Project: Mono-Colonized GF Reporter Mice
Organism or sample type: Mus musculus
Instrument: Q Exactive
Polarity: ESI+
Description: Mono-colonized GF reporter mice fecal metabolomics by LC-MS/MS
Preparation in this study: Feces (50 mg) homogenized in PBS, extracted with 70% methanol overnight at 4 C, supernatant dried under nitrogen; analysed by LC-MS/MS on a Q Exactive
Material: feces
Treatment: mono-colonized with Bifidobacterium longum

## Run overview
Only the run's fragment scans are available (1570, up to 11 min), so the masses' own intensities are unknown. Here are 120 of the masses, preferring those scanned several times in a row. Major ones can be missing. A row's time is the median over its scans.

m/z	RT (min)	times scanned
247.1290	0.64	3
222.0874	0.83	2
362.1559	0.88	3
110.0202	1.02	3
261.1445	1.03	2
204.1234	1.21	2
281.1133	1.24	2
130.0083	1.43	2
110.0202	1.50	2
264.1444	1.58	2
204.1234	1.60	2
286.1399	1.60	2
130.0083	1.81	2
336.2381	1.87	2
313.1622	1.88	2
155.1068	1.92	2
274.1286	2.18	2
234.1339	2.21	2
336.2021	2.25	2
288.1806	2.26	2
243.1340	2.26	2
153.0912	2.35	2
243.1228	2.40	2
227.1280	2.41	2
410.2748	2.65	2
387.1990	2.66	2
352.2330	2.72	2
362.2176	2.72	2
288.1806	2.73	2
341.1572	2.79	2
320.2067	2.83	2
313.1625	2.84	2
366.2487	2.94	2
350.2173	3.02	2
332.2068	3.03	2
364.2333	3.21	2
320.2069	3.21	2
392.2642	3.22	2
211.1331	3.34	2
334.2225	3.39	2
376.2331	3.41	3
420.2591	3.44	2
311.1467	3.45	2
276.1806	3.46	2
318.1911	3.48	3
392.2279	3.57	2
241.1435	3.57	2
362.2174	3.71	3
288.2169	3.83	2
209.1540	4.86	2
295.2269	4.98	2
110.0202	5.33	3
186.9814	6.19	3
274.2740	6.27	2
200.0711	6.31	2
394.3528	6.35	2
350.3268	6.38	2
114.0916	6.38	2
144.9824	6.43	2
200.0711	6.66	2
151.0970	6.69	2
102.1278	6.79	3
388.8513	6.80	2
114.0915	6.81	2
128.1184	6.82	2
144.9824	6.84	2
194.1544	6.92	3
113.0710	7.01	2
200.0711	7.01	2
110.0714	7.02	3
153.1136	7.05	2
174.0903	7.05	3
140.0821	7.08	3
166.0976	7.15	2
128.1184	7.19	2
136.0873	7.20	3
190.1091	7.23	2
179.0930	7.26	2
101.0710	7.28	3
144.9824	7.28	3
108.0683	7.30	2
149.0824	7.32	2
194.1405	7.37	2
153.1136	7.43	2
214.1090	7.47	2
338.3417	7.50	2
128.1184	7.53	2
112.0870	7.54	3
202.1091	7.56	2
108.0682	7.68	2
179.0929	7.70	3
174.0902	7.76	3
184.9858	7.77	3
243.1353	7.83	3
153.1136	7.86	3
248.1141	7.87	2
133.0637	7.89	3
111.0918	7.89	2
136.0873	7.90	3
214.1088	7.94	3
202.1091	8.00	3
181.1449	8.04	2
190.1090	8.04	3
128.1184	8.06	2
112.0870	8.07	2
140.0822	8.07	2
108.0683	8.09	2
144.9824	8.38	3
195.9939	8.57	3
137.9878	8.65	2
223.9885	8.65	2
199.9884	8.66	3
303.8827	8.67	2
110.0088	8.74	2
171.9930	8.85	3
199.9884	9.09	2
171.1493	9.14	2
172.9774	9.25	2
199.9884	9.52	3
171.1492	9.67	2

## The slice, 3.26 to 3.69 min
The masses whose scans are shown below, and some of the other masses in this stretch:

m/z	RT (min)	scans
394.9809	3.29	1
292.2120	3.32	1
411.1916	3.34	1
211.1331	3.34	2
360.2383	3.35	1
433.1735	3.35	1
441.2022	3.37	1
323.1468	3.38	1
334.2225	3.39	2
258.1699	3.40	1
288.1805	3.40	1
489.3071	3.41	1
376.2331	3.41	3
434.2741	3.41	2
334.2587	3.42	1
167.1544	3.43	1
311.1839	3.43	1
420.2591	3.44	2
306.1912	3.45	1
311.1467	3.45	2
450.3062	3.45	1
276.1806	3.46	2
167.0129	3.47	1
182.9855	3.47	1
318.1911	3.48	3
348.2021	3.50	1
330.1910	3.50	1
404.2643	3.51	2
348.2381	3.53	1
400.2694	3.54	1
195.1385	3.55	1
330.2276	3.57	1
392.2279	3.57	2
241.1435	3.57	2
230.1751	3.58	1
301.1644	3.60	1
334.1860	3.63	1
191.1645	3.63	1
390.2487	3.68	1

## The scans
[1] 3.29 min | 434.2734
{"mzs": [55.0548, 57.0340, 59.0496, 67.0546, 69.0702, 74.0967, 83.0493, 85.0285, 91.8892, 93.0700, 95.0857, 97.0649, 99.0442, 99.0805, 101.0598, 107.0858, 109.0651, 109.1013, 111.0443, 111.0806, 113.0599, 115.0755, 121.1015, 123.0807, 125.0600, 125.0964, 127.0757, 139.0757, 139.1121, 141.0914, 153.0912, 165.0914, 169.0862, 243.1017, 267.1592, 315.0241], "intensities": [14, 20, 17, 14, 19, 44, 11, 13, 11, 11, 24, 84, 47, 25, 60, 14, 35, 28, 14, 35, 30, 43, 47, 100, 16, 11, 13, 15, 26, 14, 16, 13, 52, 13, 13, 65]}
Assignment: Ion formula probably C21H40NO8+.
Peaks: 55.0548 C4H7+ | 57.0340 C3H5O+ | 59.0496 C3H7O+ | 67.0546 C5H7+ | 69.0702 C5H9+ | 83.0493 C5H7O+ | 85.0285 C4H5O2+ | 93.0700 C7H9+ | 95.0857 C7H11+ | 97.0649 C6H9O+ | 99.0442 C5H7O2+ | 99.0805 C6H11O+ | 101.0598 C5H9O2+ | 107.0858 C8H11+ | 109.0651 C7H9O+ | 109.1013 C8H13+ | 111.0443 C6H7O2+ | 111.0806 C7H11O+ | 113.0599 C6H9O2+ | 115.0755 C6H11O2+ | 121.1015 C9H13+ | 123.0807 C8H11O+ | 125.0600 C7H9O2+ | 125.0964 C8H13O+ | 127.0757 C7H11O2+ | 139.0757 C8H11O2+ | 139.1121 C9H15O+ | 141.0914 C8H13O2+ | 153.0912 C9H13O2+ | 165.0914 C10H13O2+ | 169.0862 C9H13O3+

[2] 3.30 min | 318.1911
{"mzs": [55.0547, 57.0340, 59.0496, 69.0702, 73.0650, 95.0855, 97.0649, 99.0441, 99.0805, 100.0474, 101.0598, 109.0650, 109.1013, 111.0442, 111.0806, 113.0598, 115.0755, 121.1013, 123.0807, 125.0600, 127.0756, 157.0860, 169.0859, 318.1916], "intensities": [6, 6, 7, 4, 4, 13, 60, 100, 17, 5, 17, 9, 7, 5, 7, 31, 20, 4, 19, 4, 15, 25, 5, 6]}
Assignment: Ion C15H28NO6+, likely [M+NH4]+ of C15H24O6; structure open.
Peaks: 55.0547 C4H7+ | 57.0340 C3H5O+ | 59.0496 C3H7O+ | 69.0702 C5H9+ | 73.0650 C4H9O+ | 95.0855 C7H11+ | 97.0649 C6H9O+ | 99.0441 C5H7O2+ | 99.0805 C6H11O+ | 101.0598 C5H9O2+ | 109.0650 C7H9O+ | 109.1013 C8H13+ | 111.0442 C6H7O2+ | 111.0806 C7H11O+ | 113.0598 C6H9O2+ | 115.0755 C6H11O2+ | 121.1013 C9H13+ | 123.0807 C8H11O+ | 125.0600 C7H9O2+ | 127.0756 C7H11O2+ | 157.0860 C8H13O3+ | 169.0859 C9H13O3+ | 318.1916 C15H28NO6+ (precursor)
Chance of each structure for C15H24O6 [M+NH4]+: CC=COC1C(C2COC(C)(C)O2)OC2OC(C)(C)OC21 (0.11) | something else (0.89)

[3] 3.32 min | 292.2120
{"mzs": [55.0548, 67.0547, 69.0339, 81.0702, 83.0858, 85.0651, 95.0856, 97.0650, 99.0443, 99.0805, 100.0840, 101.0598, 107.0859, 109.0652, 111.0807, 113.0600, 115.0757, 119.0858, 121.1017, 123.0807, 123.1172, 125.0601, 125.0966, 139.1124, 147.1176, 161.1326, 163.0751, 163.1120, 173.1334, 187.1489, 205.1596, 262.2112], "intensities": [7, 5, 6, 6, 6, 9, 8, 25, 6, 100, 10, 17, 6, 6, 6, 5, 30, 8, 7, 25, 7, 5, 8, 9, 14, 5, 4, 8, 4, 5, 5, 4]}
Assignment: Ion C14H30NO5+, likely [M+NH4]+ of C14H26O5; structure open.
Peaks: 55.0548 C4H7+ | 67.0547 C5H7+ | 69.0339 C4H5O+ | 81.0702 C6H9+ | 83.0858 C6H11+ | 85.0651 C5H9O+ | 95.0856 C7H11+ | 97.0650 C6H9O+ | 99.0443 C5H7O2+ | 99.0805 C6H11O+ | 101.0598 C5H9O2+ | 107.0859 C8H11+ | 109.0652 C7H9O+ | 111.0807 C7H11O+ | 113.0600 C6H9O2+ | 115.0757 C6H11O2+ | 119.0858 C9H11+ | 121.1017 C9H13+ | 123.0807 C8H11O+ | 123.1172 C9H15+ | 125.0601 C7H9O2+ | 125.0966 C8H13O+ | 139.1124 C9H15O+ | 147.1176 C11H15+ | 161.1326 C12H17+ | 163.1120 C11H15O+ | 173.1334 C13H17+

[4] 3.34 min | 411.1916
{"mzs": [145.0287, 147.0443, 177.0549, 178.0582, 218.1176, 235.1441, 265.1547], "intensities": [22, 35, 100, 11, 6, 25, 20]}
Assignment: [M+H]+ of C23H26N2O5, probably COc1cc(C=CC(=O)NCCCCNC(=O)C=Cc2ccc(O)cc2)ccc1O. Likely class: Cinnamic acids and derivatives.
Peaks: 145.0287 C9H5O2+ | 147.0443 C9H7O2+ coumaroyl acylium | 177.0549 C10H9O3+ feruloyl acylium | 218.1176 C13H16NO2+ (*CCCCNC(=O)C=Cc1ccc(O)cc1) | 235.1441 C13H19N2O2+ (*NCCCCNC(=O)C=Cc1ccc(O)cc1) | 265.1547 C14H21N2O3+
Chance of each structure for C23H26N2O5 [M+H]+: COc1cc(C=CC(=O)NCCCCNC(=O)C=Cc2ccc(O)cc2)ccc1O (0.72) | Coumaroyl feruloylputrescine, COc1cc(C=CC(=O)N(CCCCN)C(=O)C=Cc2ccc(O)cc2)ccc1O (0.04) | something else (0.24)

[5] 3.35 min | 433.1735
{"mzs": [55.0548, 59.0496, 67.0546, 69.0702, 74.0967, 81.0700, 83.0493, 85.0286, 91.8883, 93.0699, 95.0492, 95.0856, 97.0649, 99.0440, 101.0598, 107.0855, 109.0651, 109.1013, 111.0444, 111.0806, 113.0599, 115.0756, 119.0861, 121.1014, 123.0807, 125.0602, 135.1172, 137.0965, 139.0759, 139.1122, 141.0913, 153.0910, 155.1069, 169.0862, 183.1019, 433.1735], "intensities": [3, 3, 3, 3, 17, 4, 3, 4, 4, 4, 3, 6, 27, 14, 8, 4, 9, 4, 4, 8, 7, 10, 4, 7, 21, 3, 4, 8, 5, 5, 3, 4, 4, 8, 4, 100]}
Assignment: Appears at about the same time as scan 4, and the two masses fit one molecule, C23H26N2O5, as [M+H]+ there and [M+Na]+ here. Tentatively COc1cc(C=CC(=O)NCCCCNC(=O)C=Cc2ccc(O)cc2)ccc1O (C23H26N2O5, [M+Na]+). This ion alone may not settle the call.
Peaks: 55.0548 C4H7+ | 59.0496 C3H7O+ | 67.0546 C5H7+ | 69.0702 C5H9+ | 74.0967 C4H12N+ | 81.0700 C6H9+ | 83.0493 C5H7O+ | 85.0286 C4H5O2+ | 93.0699 C7H9+ | 95.0492 C6H7O+ | 95.0856 C7H11+ | 97.0649 C6H9O+ | 99.0440 C5H7O2+ | 101.0598 C5H9O2+ | 107.0855 C8H11+ | 109.0651 C7H9O+ | 109.1013 C8H13+ | 111.0444 C6H7O2+ | 111.0806 C7H11O+ | 113.0599 C6H9O2+ | 115.0756 C6H11O2+ | 119.0861 C9H11+ | 121.1014 C9H13+ | 123.0807 C8H11O+ | 125.0602 C7H9O2+ | 135.1172 C10H15+ | 137.0965 C9H13O+ | 139.0759 C8H11O2+ | 139.1122 C9H15O+ | 141.0913 C8H13O2+ | 153.0910 C9H13O2+ | 155.1069 C9H15O2+ | 169.0862 C9H13O3+ | 183.1019 C10H15O3+ | 433.1735 C23H26N2NaO5+ (precursor)

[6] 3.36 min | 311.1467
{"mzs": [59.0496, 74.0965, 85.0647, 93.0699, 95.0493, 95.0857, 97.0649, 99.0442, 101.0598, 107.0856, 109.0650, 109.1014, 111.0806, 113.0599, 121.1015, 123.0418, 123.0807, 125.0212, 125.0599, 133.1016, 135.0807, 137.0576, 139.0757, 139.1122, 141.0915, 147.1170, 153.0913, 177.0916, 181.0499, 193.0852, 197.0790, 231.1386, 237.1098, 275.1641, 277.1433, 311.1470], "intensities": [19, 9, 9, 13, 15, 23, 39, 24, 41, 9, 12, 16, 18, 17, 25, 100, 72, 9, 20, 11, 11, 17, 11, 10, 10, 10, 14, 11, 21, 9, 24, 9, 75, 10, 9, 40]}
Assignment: Ion formula probably C14H24NaO6+. This ion alone may not settle the call.
Peaks: 59.0496 C3H7O+ | 85.0647 C5H9O+ | 93.0699 C7H9+ | 95.0493 C6H7O+ | 95.0857 C7H11+ | 97.0649 C6H9O+ | 99.0442 C5H7O2+ | 101.0598 C5H9O2+ | 107.0856 C8H11+ | 109.0650 C7H9O+ | 109.1014 C8H13+ | 111.0806 C7H11O+ | 113.0599 C6H9O2+ | 121.1015 C9H13+ | 123.0418 C5H8NaO2+ | 123.0807 C8H11O+ | 125.0212 C4H6NaO3+ | 125.0599 C7H9O2+ | 133.1016 C10H13+ | 135.0807 C9H11O+ | 137.0576 C6H10NaO2+ | 139.0757 C8H11O2+ | 139.1122 C9H15O+ | 141.0915 C8H13O2+ | 147.1170 C11H15+ | 153.0913 C9H13O2+ | 177.0916 C11H13O2+ | 193.0852 C11H13O3+ | 197.0790 C8H14NaO4+ | 237.1098 C11H18NaO4+ (loss of C3H6O2) | 311.1470 C14H24NaO6+ (precursor)

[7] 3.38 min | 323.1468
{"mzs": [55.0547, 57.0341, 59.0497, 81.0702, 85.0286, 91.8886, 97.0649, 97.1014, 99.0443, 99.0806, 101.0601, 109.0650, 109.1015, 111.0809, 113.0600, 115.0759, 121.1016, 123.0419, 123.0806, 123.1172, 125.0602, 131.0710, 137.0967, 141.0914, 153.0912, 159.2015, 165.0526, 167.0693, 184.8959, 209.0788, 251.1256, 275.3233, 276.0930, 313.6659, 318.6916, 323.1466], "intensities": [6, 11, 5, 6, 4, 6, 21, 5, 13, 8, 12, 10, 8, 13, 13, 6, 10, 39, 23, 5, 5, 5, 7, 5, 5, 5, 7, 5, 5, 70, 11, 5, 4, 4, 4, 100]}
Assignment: Ion formula probably C15H24NaO6+.
Peaks: 55.0547 C4H7+ | 57.0341 C3H5O+ | 59.0497 C3H7O+ | 81.0702 C6H9+ | 85.0286 C4H5O2+ | 97.0649 C6H9O+ | 97.1014 C7H13+ | 99.0443 C5H7O2+ | 99.0806 C6H11O+ | 101.0601 C5H9O2+ | 109.0650 C7H9O+ | 109.1015 C8H13+ | 111.0809 C7H11O+ | 113.0600 C6H9O2+ | 115.0759 C6H11O2+ | 121.1016 C9H13+ | 123.0419 C5H8NaO2+ | 123.0806 C8H11O+ | 123.1172 C9H15+ | 125.0602 C7H9O2+ | 131.0710 C6H11O3+ | 137.0967 C9H13O+ | 141.0914 C8H13O2+ | 153.0912 C9H13O2+ | 165.0526 C7H10NaO3+ | 209.0788 C9H14NaO4+ | 251.1256 C12H20NaO4+ (loss of C3H4O2) | 323.1466 C15H24NaO6+ (precursor)

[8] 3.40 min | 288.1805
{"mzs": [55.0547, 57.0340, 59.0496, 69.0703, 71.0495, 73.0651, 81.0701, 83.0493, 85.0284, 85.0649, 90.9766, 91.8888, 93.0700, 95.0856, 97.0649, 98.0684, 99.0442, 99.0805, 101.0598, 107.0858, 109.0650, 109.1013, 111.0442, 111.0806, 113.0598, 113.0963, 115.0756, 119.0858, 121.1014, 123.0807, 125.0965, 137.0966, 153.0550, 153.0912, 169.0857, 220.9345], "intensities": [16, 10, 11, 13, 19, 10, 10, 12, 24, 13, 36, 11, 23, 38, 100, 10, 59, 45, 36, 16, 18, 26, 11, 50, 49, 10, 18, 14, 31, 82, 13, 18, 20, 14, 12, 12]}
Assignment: Ion C14H26NO5+, likely [M+NH4]+ of C14H22O5; structure open.
Peaks: 55.0547 C4H7+ | 57.0340 C3H5O+ | 59.0496 C3H7O+ | 69.0703 C5H9+ | 71.0495 C4H7O+ | 73.0651 C4H9O+ | 81.0701 C6H9+ | 83.0493 C5H7O+ | 85.0284 C4H5O2+ | 85.0649 C5H9O+ | 93.0700 C7H9+ | 95.0856 C7H11+ | 97.0649 C6H9O+ | 99.0442 C5H7O2+ | 99.0805 C6H11O+ | 101.0598 C5H9O2+ | 107.0858 C8H11+ | 109.0650 C7H9O+ | 109.1013 C8H13+ | 111.0442 C6H7O2+ | 111.0806 C7H11O+ | 113.0598 C6H9O2+ | 113.0963 C7H13O+ | 115.0756 C6H11O2+ | 119.0858 C9H11+ | 121.1014 C9H13+ | 123.0807 C8H11O+ | 125.0965 C8H13O+ | 137.0966 C9H13O+ | 153.0550 C8H9O3+ | 153.0912 C9H13O2+ | 169.0857 C9H13O3+

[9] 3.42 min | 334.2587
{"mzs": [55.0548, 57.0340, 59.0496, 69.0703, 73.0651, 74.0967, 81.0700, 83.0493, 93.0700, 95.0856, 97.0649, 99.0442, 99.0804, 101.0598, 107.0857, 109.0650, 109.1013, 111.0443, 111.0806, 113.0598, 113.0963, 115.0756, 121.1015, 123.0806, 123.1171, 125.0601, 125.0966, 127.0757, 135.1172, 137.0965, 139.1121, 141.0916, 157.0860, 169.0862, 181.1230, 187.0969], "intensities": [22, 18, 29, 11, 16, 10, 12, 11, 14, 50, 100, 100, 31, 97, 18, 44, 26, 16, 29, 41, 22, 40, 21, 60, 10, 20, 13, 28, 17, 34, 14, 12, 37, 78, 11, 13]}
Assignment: Tentative formulas, best first: C17H36NO5+ 0.87. If C17H36NO5+: fragment formulas: 181.1230 C11H17O2+, 169.0862 C9H13O3+, 157.0860 C8H13O3+, 141.0916 C8H13O2+, 139.1121 C9H15O+, 137.0965 C9H13O+, 135.1172 C10H15+, 127.0757 C7H11O2+, 125.0966 C8H13O+, 125.0601 C7H9O2+, 123.1171 C9H15+, 123.0806 C8H11O+, 121.1015 C9H13+, 115.0756 C6H11O2+, 113.0963 C7H13O+, 113.0598 C6H9O2+, 111.0806 C7H11O+, 111.0443 C6H7O2+, 109.1013 C8H13+, 109.0650 C7H9O+, 107.0857 C8H11+, 101.0598 C5H9O2+, 99.0804 C6H11O+, 99.0442 C5H7O2+, 97.0649 C6H9O+, 95.0856 C7H11+, 93.0700 C7H9+, 83.0493 C5H7O+, 81.0700 C6H9+, 73.0651 C4H9O+, 69.0703 C5H9+, 59.0496 C3H7O+, 57.0340 C3H5O+, 55.0548 C4H7+.

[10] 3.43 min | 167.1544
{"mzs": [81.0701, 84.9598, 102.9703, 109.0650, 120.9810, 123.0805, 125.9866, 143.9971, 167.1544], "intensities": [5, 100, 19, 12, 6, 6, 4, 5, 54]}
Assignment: Ion formula probably C10H19N2+. This spectrum alone may not be enough to confirm it. Some main peaks are unassigned, so the spectrum may be mixed.

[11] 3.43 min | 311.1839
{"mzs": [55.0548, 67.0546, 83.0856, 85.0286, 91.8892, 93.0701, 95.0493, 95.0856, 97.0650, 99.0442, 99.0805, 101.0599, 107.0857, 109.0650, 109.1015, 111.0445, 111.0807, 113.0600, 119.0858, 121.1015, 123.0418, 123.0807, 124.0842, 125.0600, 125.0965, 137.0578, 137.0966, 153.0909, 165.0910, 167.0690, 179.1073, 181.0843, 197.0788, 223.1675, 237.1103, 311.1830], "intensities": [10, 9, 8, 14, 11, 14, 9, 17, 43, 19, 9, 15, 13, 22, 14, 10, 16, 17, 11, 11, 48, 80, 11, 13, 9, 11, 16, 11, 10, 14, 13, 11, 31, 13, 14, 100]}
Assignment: Small ions: 137.0966 C9H13O+, 125.0965 C8H13O+, 125.0600 C7H9O2+, 123.0807 C8H11O+, 121.1015 C9H13+, 119.0858 C9H11+, 113.0600 C6H9O2+, 111.0807 C7H11O+, 111.0445 C6H7O2+, 109.1015 C8H13+, 109.0650 C7H9O+, 107.0857 C8H11+, 101.0599 C5H9O2+, 99.0805 C6H11O+, 99.0442 C5H7O2+, 97.0650 C6H9O+, 95.0856 C7H11+, 95.0493 C6H7O+, 93.0701 C7H9+, 85.0286 C4H5O2+, 83.0856 C6H11+, 67.0546 C5H7+, 55.0548 C4H7+.

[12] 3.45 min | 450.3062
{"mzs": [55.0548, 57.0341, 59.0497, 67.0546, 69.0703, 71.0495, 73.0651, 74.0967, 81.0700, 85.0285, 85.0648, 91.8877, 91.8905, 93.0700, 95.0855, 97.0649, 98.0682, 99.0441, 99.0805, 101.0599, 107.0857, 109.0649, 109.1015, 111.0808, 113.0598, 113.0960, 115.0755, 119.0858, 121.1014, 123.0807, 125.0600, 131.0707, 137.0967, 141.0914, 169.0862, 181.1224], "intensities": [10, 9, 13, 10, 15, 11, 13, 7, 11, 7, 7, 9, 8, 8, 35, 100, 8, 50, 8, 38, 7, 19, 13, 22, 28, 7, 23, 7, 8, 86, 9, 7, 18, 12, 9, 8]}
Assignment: Tentative formulas, best first: C22H44NO8+ 0.85. If C22H44NO8+: peaks explained: 181.1224 C11H17O2+, 169.0862 C9H13O3+, 141.0914 C8H13O2+, 137.0967 C9H13O+, 131.0707 C6H11O3+, 125.0600 C7H9O2+, 123.0807 C8H11O+, 121.1014 C9H13+, 119.0858 C9H11+, 115.0755 C6H11O2+, 113.0960 C7H13O+, 113.0598 C6H9O2+, 111.0808 C7H11O+, 109.1015 C8H13+, 109.0649 C7H9O+, 107.0857 C8H11+, 101.0599 C5H9O2+, 99.0805 C6H11O+, 99.0441 C5H7O2+, 97.0649 C6H9O+, 95.0855 C7H11+, 93.0700 C7H9+, 85.0648 C5H9O+, 85.0285 C4H5O2+, 81.0700 C6H9+, 73.0651 C4H9O+, 71.0495 C4H7O+, 69.0703 C5H9+, 67.0546 C5H7+, 59.0497 C3H7O+, 57.0341 C3H5O+, 55.0548 C4H7+.

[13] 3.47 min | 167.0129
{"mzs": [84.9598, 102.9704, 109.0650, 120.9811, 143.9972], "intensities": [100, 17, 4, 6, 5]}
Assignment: Likely inorganic or metal-containing ion.

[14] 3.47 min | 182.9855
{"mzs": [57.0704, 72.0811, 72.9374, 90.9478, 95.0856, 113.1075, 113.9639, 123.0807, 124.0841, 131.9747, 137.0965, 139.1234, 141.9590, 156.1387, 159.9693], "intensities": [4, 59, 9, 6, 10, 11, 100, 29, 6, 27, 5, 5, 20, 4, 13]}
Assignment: Probably not a sample metabolite as such: iron adduct ion, FeC5H7N2O2+.

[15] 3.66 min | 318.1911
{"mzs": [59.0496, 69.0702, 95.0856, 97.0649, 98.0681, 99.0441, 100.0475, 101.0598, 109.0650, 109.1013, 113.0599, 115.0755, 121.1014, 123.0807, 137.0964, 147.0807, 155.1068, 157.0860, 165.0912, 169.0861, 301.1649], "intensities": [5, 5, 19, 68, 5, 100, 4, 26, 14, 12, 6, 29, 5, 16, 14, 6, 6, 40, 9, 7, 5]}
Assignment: The ion is C15H28NO6+.
Peaks: 59.0496 C3H7O+ | 69.0702 C5H9+ | 95.0856 C7H11+ | 97.0649 C6H9O+ | 99.0441 C5H7O2+ | 101.0598 C5H9O2+ | 109.0650 C7H9O+ | 109.1013 C8H13+ | 113.0599 C6H9O2+ | 115.0755 C6H11O2+ | 121.1014 C9H13+ | 123.0807 C8H11O+ | 137.0964 C9H13O+ | 147.0807 C10H11O+ | 155.1068 C9H15O2+ | 157.0860 C8H13O3+ | 165.0912 C10H13O2+ | 169.0861 C9H13O3+ | 301.1649 C15H25O6+ (loss of NH3)

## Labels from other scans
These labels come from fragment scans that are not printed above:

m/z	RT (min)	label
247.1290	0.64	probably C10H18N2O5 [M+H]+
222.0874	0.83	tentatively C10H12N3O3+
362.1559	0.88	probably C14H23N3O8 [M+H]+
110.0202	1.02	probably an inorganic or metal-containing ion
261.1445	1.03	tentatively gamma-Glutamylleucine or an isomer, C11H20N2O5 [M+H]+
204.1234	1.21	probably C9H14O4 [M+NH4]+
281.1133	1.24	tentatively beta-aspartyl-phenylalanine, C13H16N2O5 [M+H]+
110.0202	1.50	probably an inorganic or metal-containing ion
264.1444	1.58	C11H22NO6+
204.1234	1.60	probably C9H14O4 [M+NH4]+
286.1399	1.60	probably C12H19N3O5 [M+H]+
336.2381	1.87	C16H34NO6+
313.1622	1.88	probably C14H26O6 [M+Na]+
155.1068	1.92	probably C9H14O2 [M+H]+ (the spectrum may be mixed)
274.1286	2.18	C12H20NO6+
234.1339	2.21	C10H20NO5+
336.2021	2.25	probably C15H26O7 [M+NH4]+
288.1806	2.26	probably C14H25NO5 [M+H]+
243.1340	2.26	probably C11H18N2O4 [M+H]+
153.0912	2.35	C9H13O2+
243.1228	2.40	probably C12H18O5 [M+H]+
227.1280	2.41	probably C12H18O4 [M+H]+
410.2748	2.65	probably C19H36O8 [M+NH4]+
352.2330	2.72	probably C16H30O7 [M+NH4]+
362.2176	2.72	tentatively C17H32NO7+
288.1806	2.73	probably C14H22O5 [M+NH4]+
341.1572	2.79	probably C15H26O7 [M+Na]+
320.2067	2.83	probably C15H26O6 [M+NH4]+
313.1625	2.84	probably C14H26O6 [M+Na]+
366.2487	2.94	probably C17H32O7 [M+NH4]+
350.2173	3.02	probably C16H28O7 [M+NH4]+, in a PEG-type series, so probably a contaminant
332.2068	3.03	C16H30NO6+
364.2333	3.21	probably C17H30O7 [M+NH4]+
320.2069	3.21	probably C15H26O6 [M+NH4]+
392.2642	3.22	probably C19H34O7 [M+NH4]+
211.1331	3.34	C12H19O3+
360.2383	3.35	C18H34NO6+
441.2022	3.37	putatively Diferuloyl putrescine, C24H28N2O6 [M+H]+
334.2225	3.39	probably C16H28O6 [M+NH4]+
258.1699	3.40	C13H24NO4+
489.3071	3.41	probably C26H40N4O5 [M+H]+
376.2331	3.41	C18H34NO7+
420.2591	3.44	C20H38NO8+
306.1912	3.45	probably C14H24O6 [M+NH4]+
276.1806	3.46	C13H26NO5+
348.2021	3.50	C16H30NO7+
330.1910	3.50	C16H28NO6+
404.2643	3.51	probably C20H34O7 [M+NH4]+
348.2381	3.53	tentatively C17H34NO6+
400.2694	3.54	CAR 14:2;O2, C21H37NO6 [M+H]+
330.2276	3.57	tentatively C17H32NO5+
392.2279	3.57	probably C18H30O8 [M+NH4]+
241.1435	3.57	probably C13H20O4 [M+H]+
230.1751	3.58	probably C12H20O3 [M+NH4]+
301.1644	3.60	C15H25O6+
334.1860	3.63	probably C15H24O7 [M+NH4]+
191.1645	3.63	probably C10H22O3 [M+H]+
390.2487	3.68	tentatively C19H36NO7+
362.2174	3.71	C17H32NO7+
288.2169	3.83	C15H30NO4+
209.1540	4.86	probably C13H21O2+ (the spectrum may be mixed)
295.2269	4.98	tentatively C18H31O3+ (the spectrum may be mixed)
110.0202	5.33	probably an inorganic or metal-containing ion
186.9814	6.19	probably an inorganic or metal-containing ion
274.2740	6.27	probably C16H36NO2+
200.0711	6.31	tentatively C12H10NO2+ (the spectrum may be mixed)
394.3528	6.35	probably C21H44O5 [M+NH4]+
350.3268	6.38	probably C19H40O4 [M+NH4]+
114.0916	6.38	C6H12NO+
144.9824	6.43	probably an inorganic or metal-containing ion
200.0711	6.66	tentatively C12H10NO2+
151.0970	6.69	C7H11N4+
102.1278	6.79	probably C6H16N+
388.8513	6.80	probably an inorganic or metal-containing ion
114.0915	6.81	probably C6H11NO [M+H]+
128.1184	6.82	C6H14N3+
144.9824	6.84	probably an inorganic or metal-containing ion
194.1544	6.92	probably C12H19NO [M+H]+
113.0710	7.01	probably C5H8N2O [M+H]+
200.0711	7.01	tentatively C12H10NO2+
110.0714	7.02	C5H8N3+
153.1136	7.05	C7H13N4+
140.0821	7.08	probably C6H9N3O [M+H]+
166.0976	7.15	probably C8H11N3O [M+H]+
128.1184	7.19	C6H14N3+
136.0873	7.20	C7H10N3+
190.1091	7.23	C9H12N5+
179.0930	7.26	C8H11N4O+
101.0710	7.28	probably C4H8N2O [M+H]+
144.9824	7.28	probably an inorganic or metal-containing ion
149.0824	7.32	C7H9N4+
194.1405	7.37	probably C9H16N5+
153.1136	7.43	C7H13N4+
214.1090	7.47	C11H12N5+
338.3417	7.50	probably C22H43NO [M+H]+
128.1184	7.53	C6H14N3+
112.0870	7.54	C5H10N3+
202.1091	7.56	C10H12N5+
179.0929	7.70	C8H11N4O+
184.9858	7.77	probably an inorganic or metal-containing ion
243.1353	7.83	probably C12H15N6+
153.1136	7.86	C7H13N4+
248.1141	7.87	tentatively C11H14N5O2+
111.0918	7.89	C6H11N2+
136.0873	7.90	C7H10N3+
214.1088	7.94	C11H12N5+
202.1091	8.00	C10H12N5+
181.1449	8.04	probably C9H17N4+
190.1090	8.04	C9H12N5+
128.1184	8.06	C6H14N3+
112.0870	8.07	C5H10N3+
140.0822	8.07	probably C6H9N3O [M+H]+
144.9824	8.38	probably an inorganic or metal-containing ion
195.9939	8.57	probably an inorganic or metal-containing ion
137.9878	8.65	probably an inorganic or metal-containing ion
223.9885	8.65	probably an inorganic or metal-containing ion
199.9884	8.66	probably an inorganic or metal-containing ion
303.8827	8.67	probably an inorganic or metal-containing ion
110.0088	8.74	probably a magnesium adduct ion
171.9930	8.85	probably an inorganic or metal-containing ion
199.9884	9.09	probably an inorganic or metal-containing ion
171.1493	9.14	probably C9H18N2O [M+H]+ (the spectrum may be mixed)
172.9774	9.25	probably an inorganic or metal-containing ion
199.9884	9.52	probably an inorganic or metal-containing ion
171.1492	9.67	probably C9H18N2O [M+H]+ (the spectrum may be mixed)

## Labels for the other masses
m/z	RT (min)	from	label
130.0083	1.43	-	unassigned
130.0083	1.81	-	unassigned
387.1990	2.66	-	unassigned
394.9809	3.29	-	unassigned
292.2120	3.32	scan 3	probably C14H26O5 [M+NH4]+
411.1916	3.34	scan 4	likely COc1cc(C=CC(=O)NCCCCNC(=O)C=Cc2ccc(O)cc2)ccc1O, C23H26N2O5 [M+H]+
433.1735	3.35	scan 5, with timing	probably [M+Na]+ of the molecule that gives 411.1916 (C23H26N2O5)
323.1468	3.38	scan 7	tentatively C15H24NaO6+
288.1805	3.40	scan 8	probably C14H22O5 [M+NH4]+
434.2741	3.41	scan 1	tentatively C21H40NO8+
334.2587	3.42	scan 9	unassigned
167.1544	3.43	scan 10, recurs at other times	tentatively C10H19N2+ (the spectrum may be mixed) (perhaps background, or a peak's tail)
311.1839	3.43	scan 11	unassigned
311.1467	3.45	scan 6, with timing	probably [M+Na]+ of the molecule that gives 306.1912 (C14H24O6)
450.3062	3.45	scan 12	unassigned
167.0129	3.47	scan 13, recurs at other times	probably an inorganic or metal-containing ion (perhaps background, or a peak's tail)
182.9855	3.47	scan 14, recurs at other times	probably an iron adduct ion (perhaps background, or a peak's tail)
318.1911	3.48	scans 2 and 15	probably C15H24O6 [M+NH4]+
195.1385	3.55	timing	probably [M+H-H2O]+ of the molecule that gives 230.1751 (C12H20O3)
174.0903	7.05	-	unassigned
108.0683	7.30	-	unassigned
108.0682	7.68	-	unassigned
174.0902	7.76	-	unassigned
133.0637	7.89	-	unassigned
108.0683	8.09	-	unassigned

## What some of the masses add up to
- At 3.34 min, 2 masses probably come from one molecule, likely COc1cc(C=CC(=O)NCCCCNC(=O)C=Cc2ccc(O)cc2)ccc1O (C23H26N2O5): 411.1916 [M+H]+ and 433.1735 [M+Na]+.
- At 3.45 min, 2 masses probably come from one molecule, C14H24O6: 306.1912 [M+NH4]+ and 311.1467 [M+Na]+.
- At 3.58 min, 2 masses probably come from one molecule, C12H20O3: 230.1751 [M+NH4]+ and 195.1385 [M+H-H2O]+.